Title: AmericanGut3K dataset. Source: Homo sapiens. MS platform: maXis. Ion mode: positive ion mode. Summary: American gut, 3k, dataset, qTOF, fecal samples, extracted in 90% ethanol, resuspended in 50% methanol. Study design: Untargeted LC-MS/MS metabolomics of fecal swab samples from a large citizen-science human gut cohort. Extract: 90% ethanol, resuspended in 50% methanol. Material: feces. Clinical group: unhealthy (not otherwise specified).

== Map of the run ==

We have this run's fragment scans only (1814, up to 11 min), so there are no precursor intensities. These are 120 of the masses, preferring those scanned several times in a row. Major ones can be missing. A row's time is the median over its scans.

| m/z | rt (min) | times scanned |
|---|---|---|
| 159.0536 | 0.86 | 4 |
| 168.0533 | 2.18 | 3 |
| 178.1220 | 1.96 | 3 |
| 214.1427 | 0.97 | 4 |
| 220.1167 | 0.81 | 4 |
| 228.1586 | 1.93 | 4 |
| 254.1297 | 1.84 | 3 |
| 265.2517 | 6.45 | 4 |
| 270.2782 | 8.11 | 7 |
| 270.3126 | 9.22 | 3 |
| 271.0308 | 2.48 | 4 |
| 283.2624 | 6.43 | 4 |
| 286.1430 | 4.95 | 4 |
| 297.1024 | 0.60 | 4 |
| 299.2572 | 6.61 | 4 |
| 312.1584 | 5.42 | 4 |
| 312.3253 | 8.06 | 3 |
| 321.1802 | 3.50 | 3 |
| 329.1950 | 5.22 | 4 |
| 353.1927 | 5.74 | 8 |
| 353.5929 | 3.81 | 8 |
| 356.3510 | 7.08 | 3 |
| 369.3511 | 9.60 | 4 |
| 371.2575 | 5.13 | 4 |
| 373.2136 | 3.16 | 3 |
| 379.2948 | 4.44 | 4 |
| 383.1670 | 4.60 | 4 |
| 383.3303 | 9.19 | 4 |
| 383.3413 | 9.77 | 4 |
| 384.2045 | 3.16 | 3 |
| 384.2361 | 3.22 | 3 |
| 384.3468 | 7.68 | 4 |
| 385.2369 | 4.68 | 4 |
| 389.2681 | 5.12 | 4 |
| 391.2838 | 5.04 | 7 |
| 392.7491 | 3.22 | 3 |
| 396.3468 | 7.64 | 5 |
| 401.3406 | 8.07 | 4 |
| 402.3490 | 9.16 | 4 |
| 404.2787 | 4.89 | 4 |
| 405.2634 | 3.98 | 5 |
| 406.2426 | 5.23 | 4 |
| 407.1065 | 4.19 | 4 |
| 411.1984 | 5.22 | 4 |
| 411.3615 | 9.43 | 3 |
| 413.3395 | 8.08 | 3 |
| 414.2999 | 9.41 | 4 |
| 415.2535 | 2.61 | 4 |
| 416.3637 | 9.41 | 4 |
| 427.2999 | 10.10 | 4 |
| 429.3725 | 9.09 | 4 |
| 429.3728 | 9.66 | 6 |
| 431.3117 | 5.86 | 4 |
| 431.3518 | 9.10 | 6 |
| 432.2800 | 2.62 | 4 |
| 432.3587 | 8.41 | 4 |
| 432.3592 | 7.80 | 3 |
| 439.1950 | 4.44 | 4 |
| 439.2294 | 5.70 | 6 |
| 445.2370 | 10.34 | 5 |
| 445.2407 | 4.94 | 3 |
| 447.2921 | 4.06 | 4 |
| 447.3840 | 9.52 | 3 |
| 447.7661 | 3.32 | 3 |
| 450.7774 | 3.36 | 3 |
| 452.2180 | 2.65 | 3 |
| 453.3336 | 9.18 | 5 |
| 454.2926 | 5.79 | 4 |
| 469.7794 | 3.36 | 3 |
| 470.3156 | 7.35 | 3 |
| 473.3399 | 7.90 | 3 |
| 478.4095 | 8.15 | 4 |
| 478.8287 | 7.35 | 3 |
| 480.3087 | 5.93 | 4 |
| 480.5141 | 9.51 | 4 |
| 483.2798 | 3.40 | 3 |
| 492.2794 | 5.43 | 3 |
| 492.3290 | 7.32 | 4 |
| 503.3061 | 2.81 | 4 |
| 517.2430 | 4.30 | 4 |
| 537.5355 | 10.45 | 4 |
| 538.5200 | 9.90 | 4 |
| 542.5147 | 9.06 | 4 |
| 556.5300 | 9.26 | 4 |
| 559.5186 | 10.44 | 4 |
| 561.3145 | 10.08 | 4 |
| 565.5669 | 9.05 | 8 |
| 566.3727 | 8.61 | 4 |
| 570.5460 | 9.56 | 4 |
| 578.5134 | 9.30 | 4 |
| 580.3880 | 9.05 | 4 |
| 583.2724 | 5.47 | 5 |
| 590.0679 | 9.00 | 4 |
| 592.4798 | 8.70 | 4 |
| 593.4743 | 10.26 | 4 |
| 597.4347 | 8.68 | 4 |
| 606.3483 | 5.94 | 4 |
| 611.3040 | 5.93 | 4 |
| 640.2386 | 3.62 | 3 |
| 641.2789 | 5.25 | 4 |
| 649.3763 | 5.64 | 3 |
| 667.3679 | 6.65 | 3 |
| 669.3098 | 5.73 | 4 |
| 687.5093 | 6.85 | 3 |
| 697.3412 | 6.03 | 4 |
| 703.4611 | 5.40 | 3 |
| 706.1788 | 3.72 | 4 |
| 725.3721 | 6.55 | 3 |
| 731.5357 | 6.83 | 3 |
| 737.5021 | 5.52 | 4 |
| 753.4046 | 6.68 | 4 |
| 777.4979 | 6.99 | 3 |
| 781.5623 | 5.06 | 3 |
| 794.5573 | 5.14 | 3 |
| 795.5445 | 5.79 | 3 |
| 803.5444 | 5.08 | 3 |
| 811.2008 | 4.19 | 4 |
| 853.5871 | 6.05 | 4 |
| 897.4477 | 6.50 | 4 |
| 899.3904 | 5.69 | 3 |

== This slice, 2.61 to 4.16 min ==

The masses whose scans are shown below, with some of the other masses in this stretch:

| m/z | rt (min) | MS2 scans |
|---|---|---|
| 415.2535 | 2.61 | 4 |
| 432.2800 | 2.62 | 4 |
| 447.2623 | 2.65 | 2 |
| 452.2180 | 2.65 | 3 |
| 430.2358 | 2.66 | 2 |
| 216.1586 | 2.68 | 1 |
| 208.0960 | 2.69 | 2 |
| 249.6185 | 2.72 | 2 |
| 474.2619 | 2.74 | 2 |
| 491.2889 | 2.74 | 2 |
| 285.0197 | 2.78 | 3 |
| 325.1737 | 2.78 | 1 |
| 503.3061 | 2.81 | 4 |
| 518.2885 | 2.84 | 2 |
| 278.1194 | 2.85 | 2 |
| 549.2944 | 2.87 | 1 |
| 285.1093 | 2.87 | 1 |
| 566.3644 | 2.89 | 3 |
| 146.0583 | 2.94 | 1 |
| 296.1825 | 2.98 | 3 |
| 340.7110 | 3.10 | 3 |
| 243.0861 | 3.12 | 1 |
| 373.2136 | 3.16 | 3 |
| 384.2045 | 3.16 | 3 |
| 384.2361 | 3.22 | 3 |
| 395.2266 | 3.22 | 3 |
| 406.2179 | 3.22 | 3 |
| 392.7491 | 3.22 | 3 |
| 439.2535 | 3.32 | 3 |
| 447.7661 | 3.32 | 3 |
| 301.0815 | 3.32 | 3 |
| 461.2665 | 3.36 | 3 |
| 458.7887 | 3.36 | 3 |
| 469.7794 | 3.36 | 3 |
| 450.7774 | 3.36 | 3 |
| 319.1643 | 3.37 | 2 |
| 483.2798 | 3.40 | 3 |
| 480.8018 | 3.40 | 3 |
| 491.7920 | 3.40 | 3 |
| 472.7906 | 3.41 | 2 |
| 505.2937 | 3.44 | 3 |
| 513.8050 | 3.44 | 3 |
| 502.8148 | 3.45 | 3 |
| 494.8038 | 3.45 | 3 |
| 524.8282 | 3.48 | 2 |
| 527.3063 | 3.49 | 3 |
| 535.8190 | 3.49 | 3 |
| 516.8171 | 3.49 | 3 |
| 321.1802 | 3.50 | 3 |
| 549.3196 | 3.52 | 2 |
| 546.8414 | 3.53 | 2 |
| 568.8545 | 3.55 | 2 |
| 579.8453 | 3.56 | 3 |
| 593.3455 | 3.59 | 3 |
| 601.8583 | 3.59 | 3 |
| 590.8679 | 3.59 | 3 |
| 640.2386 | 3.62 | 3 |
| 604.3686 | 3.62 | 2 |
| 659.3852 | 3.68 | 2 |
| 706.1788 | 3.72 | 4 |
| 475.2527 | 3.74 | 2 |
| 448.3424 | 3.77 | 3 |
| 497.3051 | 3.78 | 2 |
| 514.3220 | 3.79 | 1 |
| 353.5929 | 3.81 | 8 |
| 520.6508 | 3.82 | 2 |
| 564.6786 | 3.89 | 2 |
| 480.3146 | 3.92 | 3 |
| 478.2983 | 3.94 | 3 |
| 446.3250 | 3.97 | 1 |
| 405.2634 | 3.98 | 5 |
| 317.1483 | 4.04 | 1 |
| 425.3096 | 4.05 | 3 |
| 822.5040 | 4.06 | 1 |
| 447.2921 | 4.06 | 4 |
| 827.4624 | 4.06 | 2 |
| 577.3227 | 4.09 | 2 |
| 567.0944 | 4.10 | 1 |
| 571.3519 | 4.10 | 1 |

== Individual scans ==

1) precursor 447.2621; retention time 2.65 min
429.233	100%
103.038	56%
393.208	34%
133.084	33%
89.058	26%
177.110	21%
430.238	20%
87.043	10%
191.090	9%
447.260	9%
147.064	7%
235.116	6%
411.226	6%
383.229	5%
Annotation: Fragments with one fitting formula: 103.038 C4H7O3+, 89.058 C4H9O2+, 87.043 C4H7O2+. No formula scored well. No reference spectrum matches.

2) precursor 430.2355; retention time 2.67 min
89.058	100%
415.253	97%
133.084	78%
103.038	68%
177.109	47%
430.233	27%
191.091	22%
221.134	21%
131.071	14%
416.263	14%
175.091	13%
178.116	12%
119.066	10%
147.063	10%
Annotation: Fragments with one fitting formula: 103.038 C4H7O3+, 89.058 C4H9O2+. No formula scored well. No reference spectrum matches.

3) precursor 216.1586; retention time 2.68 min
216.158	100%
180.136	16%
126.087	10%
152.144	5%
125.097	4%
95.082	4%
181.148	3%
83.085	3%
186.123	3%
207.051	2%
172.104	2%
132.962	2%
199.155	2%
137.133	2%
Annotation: Composition C11H22NO3+; not identified further. A better scan would help confirm this.

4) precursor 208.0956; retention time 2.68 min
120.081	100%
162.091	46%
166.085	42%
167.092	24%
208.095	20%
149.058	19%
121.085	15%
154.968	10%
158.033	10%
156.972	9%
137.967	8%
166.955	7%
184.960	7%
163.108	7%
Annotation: Composition C11H14NO3+; not identified further. A better scan would help confirm this.
Annotated peaks: m/z 208.095 precursor; m/z 166.085 C9H12NO2+ (C2H2O lost); m/z 162.091 C10H12NO+ (CH2O2 lost); m/z 149.058 C9H9O2+ (C2H5NO lost)

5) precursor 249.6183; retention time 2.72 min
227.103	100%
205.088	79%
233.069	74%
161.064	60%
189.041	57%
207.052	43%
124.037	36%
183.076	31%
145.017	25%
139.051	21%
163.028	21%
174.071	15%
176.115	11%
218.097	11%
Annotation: No formula scored well. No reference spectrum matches.

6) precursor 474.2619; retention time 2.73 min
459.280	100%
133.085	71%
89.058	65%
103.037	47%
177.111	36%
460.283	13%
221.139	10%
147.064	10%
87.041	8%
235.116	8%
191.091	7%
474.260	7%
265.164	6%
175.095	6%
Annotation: Fragments with one fitting formula: 103.037 C4H7O3+, 89.058 C4H9O2+. No formula scored well. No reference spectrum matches.

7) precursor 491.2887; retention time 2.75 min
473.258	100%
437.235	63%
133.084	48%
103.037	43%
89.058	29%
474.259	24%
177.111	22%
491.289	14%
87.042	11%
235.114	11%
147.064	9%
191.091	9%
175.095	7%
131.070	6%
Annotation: Tentative composition C28H44O5P+. This spectrum alone may not be enough to confirm it. Much of the strong signal is not assigned to this ion.

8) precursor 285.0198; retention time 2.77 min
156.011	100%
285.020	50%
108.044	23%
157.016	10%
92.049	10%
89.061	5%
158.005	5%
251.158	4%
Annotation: [M+H]+ of C10H9ClN4O2S, probably Sulfachloropyridazine, Nc1ccc(S(=O)(=O)Nc2ccc(Cl)nn2)cc1.
Chance of each structure for C10H9ClN4O2S [M+H]+: Sulfachloropyridazine, Nc1ccc(S(=O)(=O)Nc2ccc(Cl)nn2)cc1, p=87%; Sulfaclozine, Nc1ccc(S(=O)(=O)Nc2cncc(Cl)n2)cc1, p=4%; other, p=9%
Annotated peaks: m/z 285.020 precursor; m/z 156.011 C6H6NO2S+ (piece *S(=O)(=O)c1ccc(N)cc1); m/z 108.044 C6H6NO+; m/z 92.049 C6H6N+ (piece *c1ccc(N)cc1)

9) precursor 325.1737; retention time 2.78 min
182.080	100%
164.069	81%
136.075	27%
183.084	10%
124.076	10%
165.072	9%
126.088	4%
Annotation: Tentative composition C16H25N2O5+. A better scan would help confirm this.
Annotated peaks: m/z 182.080 C9H12NO3+; m/z 164.069 C9H10NO2+; m/z 136.075 C8H10NO+; m/z 124.076 C7H10NO+

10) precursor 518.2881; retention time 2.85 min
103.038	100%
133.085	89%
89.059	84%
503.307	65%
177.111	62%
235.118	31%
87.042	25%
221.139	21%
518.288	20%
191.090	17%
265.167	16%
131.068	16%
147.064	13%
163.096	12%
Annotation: Fragments with one fitting formula: 103.038 C4H7O3+, 89.059 C4H9O2+, 87.042 C4H7O2+. No formula scored well. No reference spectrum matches.

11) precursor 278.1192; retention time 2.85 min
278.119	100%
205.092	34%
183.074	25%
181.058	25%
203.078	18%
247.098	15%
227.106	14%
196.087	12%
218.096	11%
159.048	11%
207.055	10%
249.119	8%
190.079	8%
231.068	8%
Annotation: Precursor loses C2H4O2 to 218.096. No formula scored well. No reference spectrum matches.

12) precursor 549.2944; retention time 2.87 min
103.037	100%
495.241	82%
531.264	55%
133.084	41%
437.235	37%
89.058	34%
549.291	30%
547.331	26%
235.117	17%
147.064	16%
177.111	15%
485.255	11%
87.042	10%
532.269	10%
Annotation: Fragments with one fitting formula: 103.037 C4H7O3+, 89.058 C4H9O2+. No formula scored well. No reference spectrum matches.

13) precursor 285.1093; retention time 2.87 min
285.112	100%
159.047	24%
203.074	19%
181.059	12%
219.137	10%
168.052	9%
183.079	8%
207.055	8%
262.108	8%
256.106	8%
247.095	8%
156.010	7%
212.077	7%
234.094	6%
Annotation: No formula scored well. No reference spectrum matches.

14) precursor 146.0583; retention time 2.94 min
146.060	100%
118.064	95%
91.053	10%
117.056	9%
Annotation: Composition C9H8NO+; not identified further.
Annotated peaks: m/z 146.060 precursor; m/z 118.064 C8H8N+ (CO lost); m/z 91.053 C7H7+ (C2HNO lost)

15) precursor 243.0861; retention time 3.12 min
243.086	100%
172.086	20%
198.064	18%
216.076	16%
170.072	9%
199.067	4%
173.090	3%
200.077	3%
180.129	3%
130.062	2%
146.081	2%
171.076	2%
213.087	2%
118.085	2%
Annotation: [M+H]+ of C12H10N4O2. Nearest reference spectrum lumichrome, Cc1cc2nc3nc(O)nc(O)c3nc2cc1C; the fit is partial, so an isomer is as likely.
Annotated peaks: m/z 243.086 precursor; m/z 216.076 C11H10N3O2+ (HCN lost); m/z 198.064 C11H8N3O+ (CH3NO lost); m/z 172.086 C10H10N3+ (C2HNO2 lost)

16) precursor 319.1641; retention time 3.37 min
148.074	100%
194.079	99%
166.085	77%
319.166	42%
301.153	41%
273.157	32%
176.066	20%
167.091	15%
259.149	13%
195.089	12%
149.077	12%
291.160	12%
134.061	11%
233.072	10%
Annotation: C17H23N2O4+; most likely C17H22N2O4 as [M+H]+. No structure assigned.
Annotated peaks: m/z 319.166 precursor; m/z 301.153 C17H21N2O3+ (H2O lost); m/z 273.157 C16H21N2O2+ (CH2O2 lost); m/z 194.079 C10H12NO3+; m/z 166.085 C9H12NO2+; m/z 148.074 C9H10NO+

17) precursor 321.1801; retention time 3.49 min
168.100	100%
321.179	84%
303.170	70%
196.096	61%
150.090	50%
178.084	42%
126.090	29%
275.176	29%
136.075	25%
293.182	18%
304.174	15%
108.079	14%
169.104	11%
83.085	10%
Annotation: C17H25N2O4+; most likely C17H24N2O4 as [M+H]+. No structure assigned.
Annotated peaks: m/z 321.179 precursor; m/z 303.170 C17H23N2O3+ (H2O lost); m/z 293.182 C16H25N2O3+ (CO lost); m/z 196.096 C10H14NO3+; m/z 178.084 C10H12NO2+; m/z 168.100 C9H14NO2+; m/z 150.090 C9H12NO+; m/z 136.075 C8H10NO+; m/z 126.090 C7H12NO+; m/z 108.079 C7H10N+; m/z 83.085 C6H11+

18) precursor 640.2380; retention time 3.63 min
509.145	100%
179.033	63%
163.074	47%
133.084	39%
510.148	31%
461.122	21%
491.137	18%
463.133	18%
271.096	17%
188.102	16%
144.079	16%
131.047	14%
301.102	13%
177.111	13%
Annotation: Tentative formulas, best first: C33H38NO12+, score 0.14. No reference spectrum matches.

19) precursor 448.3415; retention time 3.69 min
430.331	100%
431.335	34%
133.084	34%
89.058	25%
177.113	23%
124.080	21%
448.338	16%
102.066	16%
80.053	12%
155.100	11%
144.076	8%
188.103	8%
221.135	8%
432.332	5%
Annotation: Composition C27H46NO4+; not identified further.
Annotated peaks: m/z 448.338 precursor; m/z 430.331 C27H44NO3+ (H2O lost)

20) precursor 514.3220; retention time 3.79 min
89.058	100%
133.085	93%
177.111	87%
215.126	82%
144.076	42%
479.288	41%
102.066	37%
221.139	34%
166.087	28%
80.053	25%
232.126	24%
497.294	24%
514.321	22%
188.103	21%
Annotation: Composition C23H48NO11+; not identified further.
Annotated peaks: m/z 514.321 precursor; m/z 497.294 C23H45O11+ (NH3 lost); m/z 215.126 C11H19O4+; m/z 177.111 C8H17O4+; m/z 133.085 C6H13O3+; m/z 89.058 C4H9O2+

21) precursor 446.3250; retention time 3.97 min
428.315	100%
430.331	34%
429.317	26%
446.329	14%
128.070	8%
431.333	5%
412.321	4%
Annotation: Composition C27H44NO4+; not identified further.
Annotated peaks: m/z 428.315 C27H42NO3+ (H2O lost); m/z 128.070 C6H10NO2+

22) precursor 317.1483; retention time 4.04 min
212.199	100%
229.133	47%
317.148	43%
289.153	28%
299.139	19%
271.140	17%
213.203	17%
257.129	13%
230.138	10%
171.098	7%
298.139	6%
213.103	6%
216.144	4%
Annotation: Tentative composition C17H21N2O4+.

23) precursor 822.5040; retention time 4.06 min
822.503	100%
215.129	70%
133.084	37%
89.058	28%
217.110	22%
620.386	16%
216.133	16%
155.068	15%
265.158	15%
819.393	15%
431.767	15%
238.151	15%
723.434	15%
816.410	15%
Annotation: Composition C37H76NO18+; not identified further. A better scan would help confirm this.
Annotated peaks: m/z 822.503 precursor; m/z 723.434 C32H67O17+ (C5H9NO lost); m/z 265.158 C19H21O+; m/z 155.068 C8H11O3+; m/z 133.084 C6H13O3+; m/z 89.058 C4H9O2+

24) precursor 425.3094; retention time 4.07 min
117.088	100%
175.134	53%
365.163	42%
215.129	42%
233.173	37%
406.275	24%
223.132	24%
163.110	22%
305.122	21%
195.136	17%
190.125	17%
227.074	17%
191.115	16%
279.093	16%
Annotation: Tentative composition C21H45O8+.

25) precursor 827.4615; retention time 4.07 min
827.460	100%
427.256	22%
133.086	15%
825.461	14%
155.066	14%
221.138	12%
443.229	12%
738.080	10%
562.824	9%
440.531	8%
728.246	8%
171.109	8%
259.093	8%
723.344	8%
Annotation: Tentative composition C37H72NaO18+. This ion alone may not settle the call.

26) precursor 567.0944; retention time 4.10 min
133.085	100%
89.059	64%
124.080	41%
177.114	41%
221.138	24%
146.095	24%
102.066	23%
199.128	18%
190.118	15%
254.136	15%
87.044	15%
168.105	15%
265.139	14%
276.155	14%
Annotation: Fragments with one fitting formula: 146.095 C10H12N+, 89.059 C4H9O2+, 87.044 C4H7O2+. No formula scored well. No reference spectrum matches.

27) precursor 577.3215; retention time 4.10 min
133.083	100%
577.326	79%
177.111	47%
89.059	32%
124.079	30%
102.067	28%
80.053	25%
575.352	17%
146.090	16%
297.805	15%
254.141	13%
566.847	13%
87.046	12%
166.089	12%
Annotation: Fragments with one fitting formula: 146.090 C5H12N3O2+, 89.059 C4H9O2+. No formula scored well. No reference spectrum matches.

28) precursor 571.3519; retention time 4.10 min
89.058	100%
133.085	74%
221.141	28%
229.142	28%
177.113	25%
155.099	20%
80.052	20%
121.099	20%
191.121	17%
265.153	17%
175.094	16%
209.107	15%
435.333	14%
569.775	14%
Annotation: Tentative composition C30H51O10+. A better scan would help confirm this.

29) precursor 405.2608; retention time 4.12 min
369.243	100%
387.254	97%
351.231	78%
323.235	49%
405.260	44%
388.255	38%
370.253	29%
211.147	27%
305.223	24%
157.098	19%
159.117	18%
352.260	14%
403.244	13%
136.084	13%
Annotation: C24H37O5+; most likely C24H36O5 as [M+H]+. No structure assigned.

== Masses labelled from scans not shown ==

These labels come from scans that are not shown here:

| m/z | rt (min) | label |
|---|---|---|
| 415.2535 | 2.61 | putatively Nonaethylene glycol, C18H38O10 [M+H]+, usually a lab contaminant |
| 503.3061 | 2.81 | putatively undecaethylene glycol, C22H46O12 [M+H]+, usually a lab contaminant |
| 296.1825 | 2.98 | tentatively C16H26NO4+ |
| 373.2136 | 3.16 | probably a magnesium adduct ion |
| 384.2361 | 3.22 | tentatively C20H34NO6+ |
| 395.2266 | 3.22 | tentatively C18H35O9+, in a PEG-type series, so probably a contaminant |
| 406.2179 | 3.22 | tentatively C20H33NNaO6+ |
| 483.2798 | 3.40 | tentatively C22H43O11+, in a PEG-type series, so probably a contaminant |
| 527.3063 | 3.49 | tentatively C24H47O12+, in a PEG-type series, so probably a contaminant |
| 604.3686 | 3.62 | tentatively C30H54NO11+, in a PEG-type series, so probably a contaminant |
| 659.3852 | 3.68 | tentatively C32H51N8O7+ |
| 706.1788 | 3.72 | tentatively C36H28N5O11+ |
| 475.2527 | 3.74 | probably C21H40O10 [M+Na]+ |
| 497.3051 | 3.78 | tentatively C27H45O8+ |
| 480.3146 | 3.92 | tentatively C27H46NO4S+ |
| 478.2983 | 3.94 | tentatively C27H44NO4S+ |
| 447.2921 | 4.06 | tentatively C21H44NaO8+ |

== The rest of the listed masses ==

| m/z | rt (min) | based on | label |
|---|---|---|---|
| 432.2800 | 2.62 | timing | probably [M+NH4]+ of the molecule that gives 415.2535 (putatively Nonaethylene glycol), usually a lab contaminant |
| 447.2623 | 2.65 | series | probably an ethoxylated polymer, one of a series 44.026 Da apart in neutral mass |
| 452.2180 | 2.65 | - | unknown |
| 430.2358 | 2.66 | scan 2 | unknown |
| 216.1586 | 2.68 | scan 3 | probably C11H22NO3+ |
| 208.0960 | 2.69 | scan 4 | probably C11H14NO3+ |
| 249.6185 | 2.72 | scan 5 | unknown |
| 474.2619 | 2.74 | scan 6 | unknown |
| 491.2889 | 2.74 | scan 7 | tentatively C28H44O5P+ (the spectrum may be mixed), in a PEG-type series, so probably a contaminant |
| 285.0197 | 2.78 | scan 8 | likely Sulfachloropyridazine, C10H9ClN4O2S [M+H]+, often an added standard |
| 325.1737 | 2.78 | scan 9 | tentatively C16H25N2O5+ |
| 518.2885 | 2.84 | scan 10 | unknown |
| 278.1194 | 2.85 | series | probably an ethoxylated polymer, one of a series 44.026 Da apart in neutral mass |
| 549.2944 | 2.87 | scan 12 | unknown |
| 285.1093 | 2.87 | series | probably an ethoxylated polymer, one of a series 44.026 Da apart in neutral mass |
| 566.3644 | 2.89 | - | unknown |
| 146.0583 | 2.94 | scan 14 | C9H8NO+ |
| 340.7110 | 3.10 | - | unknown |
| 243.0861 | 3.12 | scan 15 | tentatively lumichrome or an isomer, C12H10N4O2 [M+H]+ |
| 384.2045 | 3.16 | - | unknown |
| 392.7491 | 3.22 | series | probably an ethoxylated polymer, one of a series 44.026 Da apart in neutral mass |
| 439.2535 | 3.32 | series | probably an ethoxylated polymer, one of a series 44.026 Da apart in neutral mass |
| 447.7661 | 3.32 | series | probably an ethoxylated polymer, one of a series 44.026 Da apart in neutral mass |
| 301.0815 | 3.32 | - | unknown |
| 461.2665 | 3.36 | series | probably an ethoxylated polymer, one of a series 44.026 Da apart in neutral mass |
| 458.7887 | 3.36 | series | probably an ethoxylated polymer, one of a series 44.026 Da apart in neutral mass |
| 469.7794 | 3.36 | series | probably an ethoxylated polymer, one of a series 44.026 Da apart in neutral mass |
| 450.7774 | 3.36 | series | probably an ethoxylated polymer, one of a series 44.026 Da apart in neutral mass |
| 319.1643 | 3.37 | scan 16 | probably C17H22N2O4 [M+H]+ |
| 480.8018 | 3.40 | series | probably an ethoxylated polymer, one of a series 44.026 Da apart in neutral mass |
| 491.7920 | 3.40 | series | probably an ethoxylated polymer, one of a series 44.026 Da apart in neutral mass |
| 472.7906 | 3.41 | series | probably an ethoxylated polymer, one of a series 44.026 Da apart in neutral mass |
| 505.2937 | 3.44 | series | probably an ethoxylated polymer, one of a series 44.026 Da apart in neutral mass |
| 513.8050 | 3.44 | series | probably an ethoxylated polymer, one of a series 44.026 Da apart in neutral mass |
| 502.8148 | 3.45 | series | probably an ethoxylated polymer, one of a series 44.026 Da apart in neutral mass |
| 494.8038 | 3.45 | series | probably an ethoxylated polymer, one of a series 44.026 Da apart in neutral mass |
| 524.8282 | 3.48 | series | probably an ethoxylated polymer, one of a series 44.026 Da apart in neutral mass |
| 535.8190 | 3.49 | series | probably an ethoxylated polymer, one of a series 44.026 Da apart in neutral mass |
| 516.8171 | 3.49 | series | probably an ethoxylated polymer, one of a series 44.026 Da apart in neutral mass |
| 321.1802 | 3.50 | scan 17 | probably C17H24N2O4 [M+H]+ |
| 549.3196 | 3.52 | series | probably an ethoxylated polymer, one of a series 44.026 Da apart in neutral mass |
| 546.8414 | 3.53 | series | probably an ethoxylated polymer, one of a series 44.026 Da apart in neutral mass |
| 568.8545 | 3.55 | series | probably an ethoxylated polymer, one of a series 44.026 Da apart in neutral mass |
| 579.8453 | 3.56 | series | probably an ethoxylated polymer, one of a series 44.026 Da apart in neutral mass |
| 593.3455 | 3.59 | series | probably an ethoxylated polymer, one of a series 44.026 Da apart in neutral mass |
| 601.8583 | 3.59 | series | probably an ethoxylated polymer, one of a series 44.026 Da apart in neutral mass |
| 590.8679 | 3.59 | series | probably an ethoxylated polymer, one of a series 44.026 Da apart in neutral mass |
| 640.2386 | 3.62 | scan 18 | unknown |
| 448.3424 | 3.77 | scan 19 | C27H46NO4+ |
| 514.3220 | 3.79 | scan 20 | C23H48NO11+ |
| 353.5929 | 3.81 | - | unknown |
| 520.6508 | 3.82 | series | probably an ethoxylated polymer, one of a series 44.026 Da apart in neutral mass |
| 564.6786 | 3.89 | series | probably an ethoxylated polymer, one of a series 44.026 Da apart in neutral mass |
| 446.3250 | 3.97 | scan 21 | C27H44NO4+ |
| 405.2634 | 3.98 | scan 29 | probably C24H36O5 [M+H]+ |
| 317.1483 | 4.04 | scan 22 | tentatively C17H21N2O4+ |
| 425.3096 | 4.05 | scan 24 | tentatively C21H45O8+ |
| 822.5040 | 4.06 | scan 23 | probably C37H76NO18+ |
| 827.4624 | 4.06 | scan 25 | tentatively C37H72NaO18+ |
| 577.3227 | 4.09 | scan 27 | unknown |
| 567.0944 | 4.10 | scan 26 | unknown |
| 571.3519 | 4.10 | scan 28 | tentatively C30H51O10+ |

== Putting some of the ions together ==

- At 2.61 min, 2 masses probably come from one molecule, putatively Nonaethylene glycol (C18H38O10), usually a lab contaminant: 415.2535 [M+H]+ and 432.2800 [M+NH4]+.